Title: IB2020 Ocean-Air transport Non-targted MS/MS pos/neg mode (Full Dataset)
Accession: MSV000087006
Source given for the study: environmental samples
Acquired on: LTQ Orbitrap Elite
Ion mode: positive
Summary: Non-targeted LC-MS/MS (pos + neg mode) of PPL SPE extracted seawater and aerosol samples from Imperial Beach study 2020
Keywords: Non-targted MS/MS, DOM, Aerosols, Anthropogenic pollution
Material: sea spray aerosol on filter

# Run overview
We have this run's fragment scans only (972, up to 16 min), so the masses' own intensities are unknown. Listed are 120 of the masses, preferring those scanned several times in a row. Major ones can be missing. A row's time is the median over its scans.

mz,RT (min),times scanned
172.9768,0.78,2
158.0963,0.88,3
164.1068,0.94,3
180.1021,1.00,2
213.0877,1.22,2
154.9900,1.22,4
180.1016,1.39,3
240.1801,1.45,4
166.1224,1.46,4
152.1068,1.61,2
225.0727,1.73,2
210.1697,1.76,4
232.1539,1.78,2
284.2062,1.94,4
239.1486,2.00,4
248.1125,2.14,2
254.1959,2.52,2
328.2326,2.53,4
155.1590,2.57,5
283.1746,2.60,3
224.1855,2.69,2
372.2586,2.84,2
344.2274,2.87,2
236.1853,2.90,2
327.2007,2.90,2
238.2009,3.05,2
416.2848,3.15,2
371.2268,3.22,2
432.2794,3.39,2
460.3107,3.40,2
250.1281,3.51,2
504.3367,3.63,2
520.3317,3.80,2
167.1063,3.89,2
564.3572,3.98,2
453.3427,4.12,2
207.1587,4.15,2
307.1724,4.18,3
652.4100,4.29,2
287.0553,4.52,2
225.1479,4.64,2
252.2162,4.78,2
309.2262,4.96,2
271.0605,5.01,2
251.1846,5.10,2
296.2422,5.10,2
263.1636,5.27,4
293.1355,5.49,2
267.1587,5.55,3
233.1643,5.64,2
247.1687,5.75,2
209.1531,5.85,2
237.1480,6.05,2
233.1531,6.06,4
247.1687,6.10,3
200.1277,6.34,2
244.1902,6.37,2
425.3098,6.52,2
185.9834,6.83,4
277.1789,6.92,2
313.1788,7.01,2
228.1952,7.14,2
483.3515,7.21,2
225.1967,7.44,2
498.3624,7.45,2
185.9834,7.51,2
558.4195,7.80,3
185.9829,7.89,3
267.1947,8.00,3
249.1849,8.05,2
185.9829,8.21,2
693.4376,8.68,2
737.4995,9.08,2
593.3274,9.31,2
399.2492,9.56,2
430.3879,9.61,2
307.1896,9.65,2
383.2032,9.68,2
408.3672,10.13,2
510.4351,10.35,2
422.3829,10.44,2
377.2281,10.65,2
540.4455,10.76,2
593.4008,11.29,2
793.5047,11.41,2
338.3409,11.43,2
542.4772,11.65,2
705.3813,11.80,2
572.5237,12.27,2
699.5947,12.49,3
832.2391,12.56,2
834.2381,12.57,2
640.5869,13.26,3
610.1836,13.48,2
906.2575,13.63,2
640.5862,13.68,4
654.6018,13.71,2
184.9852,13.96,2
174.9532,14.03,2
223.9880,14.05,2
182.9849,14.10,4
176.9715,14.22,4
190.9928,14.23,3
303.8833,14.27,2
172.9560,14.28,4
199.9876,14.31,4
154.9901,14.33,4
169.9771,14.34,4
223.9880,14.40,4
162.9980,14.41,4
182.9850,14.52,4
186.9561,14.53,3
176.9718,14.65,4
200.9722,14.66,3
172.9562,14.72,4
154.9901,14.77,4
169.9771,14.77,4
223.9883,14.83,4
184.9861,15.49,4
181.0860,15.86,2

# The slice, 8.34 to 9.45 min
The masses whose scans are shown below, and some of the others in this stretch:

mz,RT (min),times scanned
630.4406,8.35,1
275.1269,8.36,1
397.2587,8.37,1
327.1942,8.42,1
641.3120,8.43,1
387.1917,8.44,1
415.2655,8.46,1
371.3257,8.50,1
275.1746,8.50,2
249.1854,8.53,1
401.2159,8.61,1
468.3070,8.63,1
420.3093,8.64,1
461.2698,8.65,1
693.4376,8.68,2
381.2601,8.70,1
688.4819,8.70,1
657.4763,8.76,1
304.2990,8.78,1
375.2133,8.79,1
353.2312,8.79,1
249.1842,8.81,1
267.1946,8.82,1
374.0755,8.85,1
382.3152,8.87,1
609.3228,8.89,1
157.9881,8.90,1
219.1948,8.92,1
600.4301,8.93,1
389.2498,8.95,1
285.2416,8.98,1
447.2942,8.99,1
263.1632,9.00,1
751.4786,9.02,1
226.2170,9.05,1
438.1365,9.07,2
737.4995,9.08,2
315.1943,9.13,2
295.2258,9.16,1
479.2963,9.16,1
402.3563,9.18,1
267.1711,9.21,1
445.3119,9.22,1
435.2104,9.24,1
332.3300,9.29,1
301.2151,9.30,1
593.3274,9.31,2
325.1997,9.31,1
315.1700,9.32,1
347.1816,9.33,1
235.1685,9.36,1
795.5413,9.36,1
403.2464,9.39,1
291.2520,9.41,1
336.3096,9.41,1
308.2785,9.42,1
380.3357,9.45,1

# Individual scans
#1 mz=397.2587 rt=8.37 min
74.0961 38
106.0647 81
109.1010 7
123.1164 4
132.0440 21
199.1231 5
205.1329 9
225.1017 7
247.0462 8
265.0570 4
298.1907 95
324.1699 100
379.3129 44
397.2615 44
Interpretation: Assigned product ions: 324.1699 C19H22N3O2+, 298.1907 C18H24N3O+, 205.1329 C12H17N2O+, 132.0440 C8H6NO+, 106.0647 C7H8N+, 74.0961 C4H12N+. [M+H]+ of C23H32N4O2; a weak lead is CCCCNC(=O)Nc1ccc(Cc2ccc(NC(=O)NCCCC)cc2)cc1 or something close to it. (p = 0.50). Likely class: Benzene and substituted derivatives.
Ranked candidates for C23H32N4O2 [M+H]+: CCCCNC(=O)Nc1ccc(Cc2ccc(NC(=O)NCCCC)cc2)cc1, p=41%; CC(C)CNC(=O)Nc1ccc(Cc2ccc(NC(=O)NCC(C)C)cc2)cc1, p=16%; something else, p=43%

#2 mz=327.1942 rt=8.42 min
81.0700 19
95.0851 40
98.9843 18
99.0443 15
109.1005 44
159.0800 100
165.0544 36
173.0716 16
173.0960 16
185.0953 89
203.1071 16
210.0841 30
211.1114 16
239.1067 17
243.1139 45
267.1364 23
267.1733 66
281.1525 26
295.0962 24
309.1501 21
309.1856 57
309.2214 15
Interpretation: Assigned ions: 267.1733 C19H23O+, 185.0953 C13H13O+, 159.0800 C11H11O+. Ion formula C21H27O3+; adduct and structure open. (p = 0.98)

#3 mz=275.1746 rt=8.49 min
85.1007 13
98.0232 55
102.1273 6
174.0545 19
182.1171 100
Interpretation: Fragments: 182.1171 C10H16NO2+, 174.0545 C10H8NO2+, 102.1273 C6H16N+, 98.0232 C4H4NO2+, 85.1007 C6H13+. Ion C16H23N2O2+, likely [M+H]+ of C16H22N2O2; structure open. (p = 0.97) Likely class: Benzene and substituted derivatives.

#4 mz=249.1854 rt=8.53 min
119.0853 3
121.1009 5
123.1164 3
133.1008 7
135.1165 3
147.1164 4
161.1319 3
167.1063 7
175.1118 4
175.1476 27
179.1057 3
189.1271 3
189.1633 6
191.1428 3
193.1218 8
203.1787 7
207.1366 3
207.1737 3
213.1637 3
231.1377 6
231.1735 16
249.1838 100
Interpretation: Assigned product ions: 231.1735 C16H23O+, 193.1218 C12H17O2+, 175.1476 C13H19+. Ion formula C16H25O2+; adduct and structure open. (p = 1.00)

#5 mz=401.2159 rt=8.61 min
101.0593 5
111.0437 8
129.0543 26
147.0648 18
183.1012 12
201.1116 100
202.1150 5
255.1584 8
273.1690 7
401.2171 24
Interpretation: Assigned product ions: 201.1116 C10H17O4+, 183.1012 C10H15O3+, 147.0648 C6H11O4+, 129.0543 C6H9O3+. Ion formula C20H33O8+; adduct and structure open. (p = 1.00) Likely class: Carboxylic acids and derivatives.

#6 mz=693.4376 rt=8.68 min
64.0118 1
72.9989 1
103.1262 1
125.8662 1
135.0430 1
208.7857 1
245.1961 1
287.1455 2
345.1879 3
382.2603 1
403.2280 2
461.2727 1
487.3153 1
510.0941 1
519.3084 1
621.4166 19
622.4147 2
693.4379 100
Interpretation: Ion C33H66NaO13+, likely [M+Na]+ of C33H66O13; structure open. Another ion of the same compound would help confirm this. (p = 0.91)

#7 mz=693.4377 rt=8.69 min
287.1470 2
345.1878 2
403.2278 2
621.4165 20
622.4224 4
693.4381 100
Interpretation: Ion C33H66NaO13+, likely [M+Na]+ of C33H66O13; structure open. Another ion of the same compound would help confirm this. (p = 0.91)

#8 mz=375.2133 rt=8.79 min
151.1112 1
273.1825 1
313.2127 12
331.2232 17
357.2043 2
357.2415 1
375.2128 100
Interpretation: Assigned product ions: 331.2232 C19H32NaO3+, 313.2127 C19H30NaO2+, 273.1825 C16H26NaO2+, 151.1112 C10H15O+. Ion C20H32NaO5+, likely [M+Na]+ of C20H32O5; structure open. (p = 0.95).
Ranked candidates for C20H32O5 [M+Na]+: Neorustmicin D, CCC1OC(=O)C(C)C(O)C(=O)CC(C)=CC(C)C(O)C(C)=CC1C, p=16%; Narbonolide, CCC1OC(=O)C(C)C(=O)C(C)C(O)C(C)CC(C)C(=O)C=CC1C, p=8%; Neorustmicin C, CCC1OC(=O)C(C)C(O)C(C)=CC(=O)CC(C)C(O)C(C)=CC1C, p=7%; something else, p=69%

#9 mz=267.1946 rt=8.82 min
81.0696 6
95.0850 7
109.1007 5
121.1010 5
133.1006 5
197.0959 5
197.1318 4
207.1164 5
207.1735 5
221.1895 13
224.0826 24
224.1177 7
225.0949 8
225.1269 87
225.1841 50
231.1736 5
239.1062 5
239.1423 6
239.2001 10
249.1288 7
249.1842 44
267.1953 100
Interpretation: Losses from the precursor: H2O to 249.1842, CO to 239.2001, C2H2O to 225.1841, CH2O2 to 221.1895. Ion formula C16H27O3+; adduct and structure open. (p = 0.97)

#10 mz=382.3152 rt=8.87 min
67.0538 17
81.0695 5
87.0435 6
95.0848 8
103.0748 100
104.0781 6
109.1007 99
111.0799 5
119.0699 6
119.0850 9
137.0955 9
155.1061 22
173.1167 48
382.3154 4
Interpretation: By mass alone: 173.1167 C9H17O3+, 155.1061 C9H15O2+, 109.1007 C8H13+, 103.0748 C5H11O2+, 67.0538 C5H7+.

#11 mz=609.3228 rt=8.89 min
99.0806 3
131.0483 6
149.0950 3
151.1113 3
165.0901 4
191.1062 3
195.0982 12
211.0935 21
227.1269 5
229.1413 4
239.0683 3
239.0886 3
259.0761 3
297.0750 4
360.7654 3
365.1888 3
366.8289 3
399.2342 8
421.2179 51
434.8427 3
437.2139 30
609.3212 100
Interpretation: By mass alone: 151.1113 C10H15O+, 131.0483 C9H7O+, 99.0806 C6H11O+.

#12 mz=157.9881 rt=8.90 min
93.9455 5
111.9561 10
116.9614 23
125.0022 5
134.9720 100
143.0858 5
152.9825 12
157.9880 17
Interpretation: Reads as inorganic or metal-containing ion. (p = 0.80)

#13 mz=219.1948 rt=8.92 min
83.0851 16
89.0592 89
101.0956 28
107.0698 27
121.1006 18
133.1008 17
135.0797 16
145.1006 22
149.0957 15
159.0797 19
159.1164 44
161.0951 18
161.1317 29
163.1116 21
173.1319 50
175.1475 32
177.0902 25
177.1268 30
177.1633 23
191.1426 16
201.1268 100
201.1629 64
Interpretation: Ion formula C12H27O3+; adduct and structure open. A better scan would help confirm this.

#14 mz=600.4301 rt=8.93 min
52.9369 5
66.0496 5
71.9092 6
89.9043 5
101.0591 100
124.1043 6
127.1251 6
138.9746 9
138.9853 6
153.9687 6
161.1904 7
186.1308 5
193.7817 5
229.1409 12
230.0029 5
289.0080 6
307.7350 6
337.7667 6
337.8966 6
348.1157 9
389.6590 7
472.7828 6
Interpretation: Ion C29H62NO11+, likely [M+NH4]+ of C29H58O11; structure open. A better scan would help confirm this. (p = 0.78)

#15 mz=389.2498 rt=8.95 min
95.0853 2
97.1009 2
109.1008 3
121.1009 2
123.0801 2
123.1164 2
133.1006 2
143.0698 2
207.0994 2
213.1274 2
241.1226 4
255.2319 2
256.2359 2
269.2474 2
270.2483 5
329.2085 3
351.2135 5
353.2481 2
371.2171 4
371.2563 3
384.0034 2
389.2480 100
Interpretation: Best ion formula, uncertain: C18H38NaO7+. Another ion of the same compound would help confirm this.

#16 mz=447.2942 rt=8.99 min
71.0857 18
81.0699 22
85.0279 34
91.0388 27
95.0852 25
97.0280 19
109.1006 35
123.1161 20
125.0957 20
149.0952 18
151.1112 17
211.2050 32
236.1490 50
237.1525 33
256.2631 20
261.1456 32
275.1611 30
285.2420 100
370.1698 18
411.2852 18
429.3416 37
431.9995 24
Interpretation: Losses from the precursor: C6H10O5 to 285.2420. Best ion formula, uncertain: C23H43O8+. (p = 0.57)

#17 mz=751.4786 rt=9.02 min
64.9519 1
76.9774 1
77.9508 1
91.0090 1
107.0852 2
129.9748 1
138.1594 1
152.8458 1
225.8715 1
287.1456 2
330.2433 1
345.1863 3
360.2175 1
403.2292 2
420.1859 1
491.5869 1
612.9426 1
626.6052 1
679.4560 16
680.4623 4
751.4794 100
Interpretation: Ion formula C44H68N2O6P+; adduct and structure open. A better scan would help confirm this. (p = 0.92)

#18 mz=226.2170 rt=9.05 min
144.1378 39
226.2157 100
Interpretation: Ion C14H28NO+, likely [M+H]+ of C14H27NO; structure open. (p = 0.87)

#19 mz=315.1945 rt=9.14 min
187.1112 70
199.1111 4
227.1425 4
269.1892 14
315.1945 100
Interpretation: Fragments: 269.1892 C19H25O+, 227.1425 C16H19O+, 199.1111 C14H15O+, 187.1112 C13H15O+. Putatively 1,4a-dimethyl-9-oxo-7-propan-2-yl-3,4,10,10a-tetrahydro-2H-phenanthrene-1-carboxylic acid (C20H26O3, [M+H]+): CC(C)c1ccc2c(c1)C(=O)CC1C(C)(C(=O)O)CCCC21C. Class: Prenol lipids.

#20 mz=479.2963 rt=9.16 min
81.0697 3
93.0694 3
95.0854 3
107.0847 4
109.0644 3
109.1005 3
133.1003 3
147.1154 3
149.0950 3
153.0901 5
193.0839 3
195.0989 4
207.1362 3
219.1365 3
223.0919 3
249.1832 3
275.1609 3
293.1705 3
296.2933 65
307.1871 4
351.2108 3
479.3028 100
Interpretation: By mass alone: 133.1003 C10H13+, 109.1005 C8H13+, 109.0644 C7H9O+, 107.0847 C8H11+.

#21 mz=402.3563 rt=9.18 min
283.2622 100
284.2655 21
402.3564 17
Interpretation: Ion formula C23H48NO4+; adduct and structure open. (p = 0.91)

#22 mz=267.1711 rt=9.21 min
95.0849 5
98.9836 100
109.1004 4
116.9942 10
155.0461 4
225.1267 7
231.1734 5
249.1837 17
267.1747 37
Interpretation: Fragment formulas: 109.1004 C8H13+, 98.9836 H4O4P+, 95.0849 C7H11+. [M+H]+ of C12H27O4P, probably Tributyl phosphate, CCCCOP(=O)(OCCCC)OCCCC. (p = 0.81). Likely class: Organic phosphoric acids and derivatives.
Ranked candidates for C12H27O4P [M+H]+: Tributyl phosphate, CCCCOP(=O)(OCCCC)OCCCC, p=81%; something else, p=19%

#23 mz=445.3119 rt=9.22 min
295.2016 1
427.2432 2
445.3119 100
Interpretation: Ion formula C22H46NaO7+; adduct and structure open. Another ion of the same compound would help confirm this.

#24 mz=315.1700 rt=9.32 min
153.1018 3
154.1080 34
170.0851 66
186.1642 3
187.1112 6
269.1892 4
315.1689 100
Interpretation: By mass alone: 154.1080 C6H12N5+, 153.1018 C8H13N2O+.

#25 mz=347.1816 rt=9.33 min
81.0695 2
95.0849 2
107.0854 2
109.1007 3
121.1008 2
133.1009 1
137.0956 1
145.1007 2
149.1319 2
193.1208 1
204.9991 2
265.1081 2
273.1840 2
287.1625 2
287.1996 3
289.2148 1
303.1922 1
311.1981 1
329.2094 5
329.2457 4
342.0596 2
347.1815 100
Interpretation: Losses from the precursor: CO2 to 303.1922. Best ion formula, uncertain: C18H28NaO5+. A better scan would help confirm this. (p = 0.68).
Ranked candidates for C18H28O5 [M+Na]+: Hymeglusin, CC(=CC(=O)O)C=C(C)CC(C)CCCCC1OC(=O)C1CO, p=22%; something else, p=78%

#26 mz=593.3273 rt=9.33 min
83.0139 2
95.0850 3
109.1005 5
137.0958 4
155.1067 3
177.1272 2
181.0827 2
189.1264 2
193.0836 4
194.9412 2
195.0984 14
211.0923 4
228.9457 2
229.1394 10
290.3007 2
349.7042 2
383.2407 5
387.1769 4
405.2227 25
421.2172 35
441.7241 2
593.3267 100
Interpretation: Assigned product ions: 421.2172 C21H34NaO7+, 405.2227 C21H34NaO6+, 383.2407 C21H35O6+, 229.1394 C10H22NaO4+, 195.0984 C9H16NaO3+, 109.1005 C8H13+. Best ion formula, uncertain: C30H50NaO10+.

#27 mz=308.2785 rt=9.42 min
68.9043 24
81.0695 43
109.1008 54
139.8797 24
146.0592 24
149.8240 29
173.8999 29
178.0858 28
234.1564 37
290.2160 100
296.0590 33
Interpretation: Best ion formula, uncertain: C16H38NO4+. Another ion of the same compound would help confirm this.

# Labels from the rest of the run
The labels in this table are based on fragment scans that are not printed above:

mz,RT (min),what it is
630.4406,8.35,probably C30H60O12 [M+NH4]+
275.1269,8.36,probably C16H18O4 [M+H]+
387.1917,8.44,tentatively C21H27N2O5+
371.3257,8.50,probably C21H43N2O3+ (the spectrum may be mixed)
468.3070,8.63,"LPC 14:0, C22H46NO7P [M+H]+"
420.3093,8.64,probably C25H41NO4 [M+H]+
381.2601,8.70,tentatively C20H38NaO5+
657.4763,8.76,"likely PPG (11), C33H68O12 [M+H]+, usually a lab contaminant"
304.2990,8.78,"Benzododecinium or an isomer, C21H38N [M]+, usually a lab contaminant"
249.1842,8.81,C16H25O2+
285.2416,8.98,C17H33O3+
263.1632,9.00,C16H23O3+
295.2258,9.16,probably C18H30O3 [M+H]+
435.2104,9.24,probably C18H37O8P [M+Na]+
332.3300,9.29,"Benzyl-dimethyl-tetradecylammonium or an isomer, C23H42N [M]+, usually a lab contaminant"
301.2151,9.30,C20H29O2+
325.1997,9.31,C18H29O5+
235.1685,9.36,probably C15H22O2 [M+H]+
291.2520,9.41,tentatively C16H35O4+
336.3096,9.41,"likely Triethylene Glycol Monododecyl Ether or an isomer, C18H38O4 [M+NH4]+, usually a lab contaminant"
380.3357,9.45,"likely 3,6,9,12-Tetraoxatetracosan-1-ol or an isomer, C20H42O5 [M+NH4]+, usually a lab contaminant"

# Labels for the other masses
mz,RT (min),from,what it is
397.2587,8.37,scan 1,"tentatively CCCCNC(=O)Nc1ccc(Cc2ccc(NC(=O)NCCCC)cc2)cc1 or an isomer, C23H32N4O2 [M+H]+, usually a lab contaminant"
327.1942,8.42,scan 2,C21H27O3+
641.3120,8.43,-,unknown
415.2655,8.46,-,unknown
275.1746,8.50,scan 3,probably C16H22N2O2 [M+H]+
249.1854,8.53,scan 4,C16H25O2+
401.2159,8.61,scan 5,C20H33O8+
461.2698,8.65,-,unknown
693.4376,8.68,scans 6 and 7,probably C33H66O13 [M+Na]+
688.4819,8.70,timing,probably [M+NH4]+ of the molecule that gives 693.4376 (C33H66O13)
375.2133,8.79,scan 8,probably C20H32O5 [M+Na]+
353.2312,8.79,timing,probably [M+H]+ of the molecule that gives 375.2133 (C20H32O5)
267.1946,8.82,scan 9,C16H27O3+
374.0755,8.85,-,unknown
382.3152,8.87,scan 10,unknown
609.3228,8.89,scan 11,unknown
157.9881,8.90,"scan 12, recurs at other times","probably an inorganic or metal-containing ion (perhaps background, or a peak's tail)"
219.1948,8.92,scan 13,probably C12H27O3+
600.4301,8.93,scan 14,probably C29H58O11 [M+NH4]+
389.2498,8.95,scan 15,tentatively C18H38NaO7+
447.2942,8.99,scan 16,tentatively C23H43O8+
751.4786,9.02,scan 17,probably C44H68N2O6P+
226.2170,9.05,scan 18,probably C14H27NO [M+H]+
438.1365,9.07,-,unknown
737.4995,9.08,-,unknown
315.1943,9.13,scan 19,"putatively 1,4a-dimethyl-9-oxo-7-propan-2-yl-3,4,10,10a-tetrahydro-2H-phenanthrene-1-carboxylic acid, C20H26O3 [M+H]+"
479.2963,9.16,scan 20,unknown
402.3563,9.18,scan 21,C23H48NO4+
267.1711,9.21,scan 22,"likely Tributyl phosphate, C12H27O4P [M+H]+, usually a lab contaminant"
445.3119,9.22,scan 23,probably C22H46NaO7+
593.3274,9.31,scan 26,tentatively C30H50NaO10+
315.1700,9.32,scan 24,unknown
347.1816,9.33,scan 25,tentatively C18H28NaO5+
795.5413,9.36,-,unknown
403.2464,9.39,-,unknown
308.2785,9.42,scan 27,tentatively C16H38NO4+

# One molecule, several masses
- At 8.68 min, 2 masses probably come from one molecule, C33H66O13: 693.4376 [M+Na]+ and 688.4819 [M+NH4]+.
- At 8.79 min, 2 masses probably come from one molecule, C20H32O5: 375.2133 [M+Na]+ and 353.2312 [M+H]+.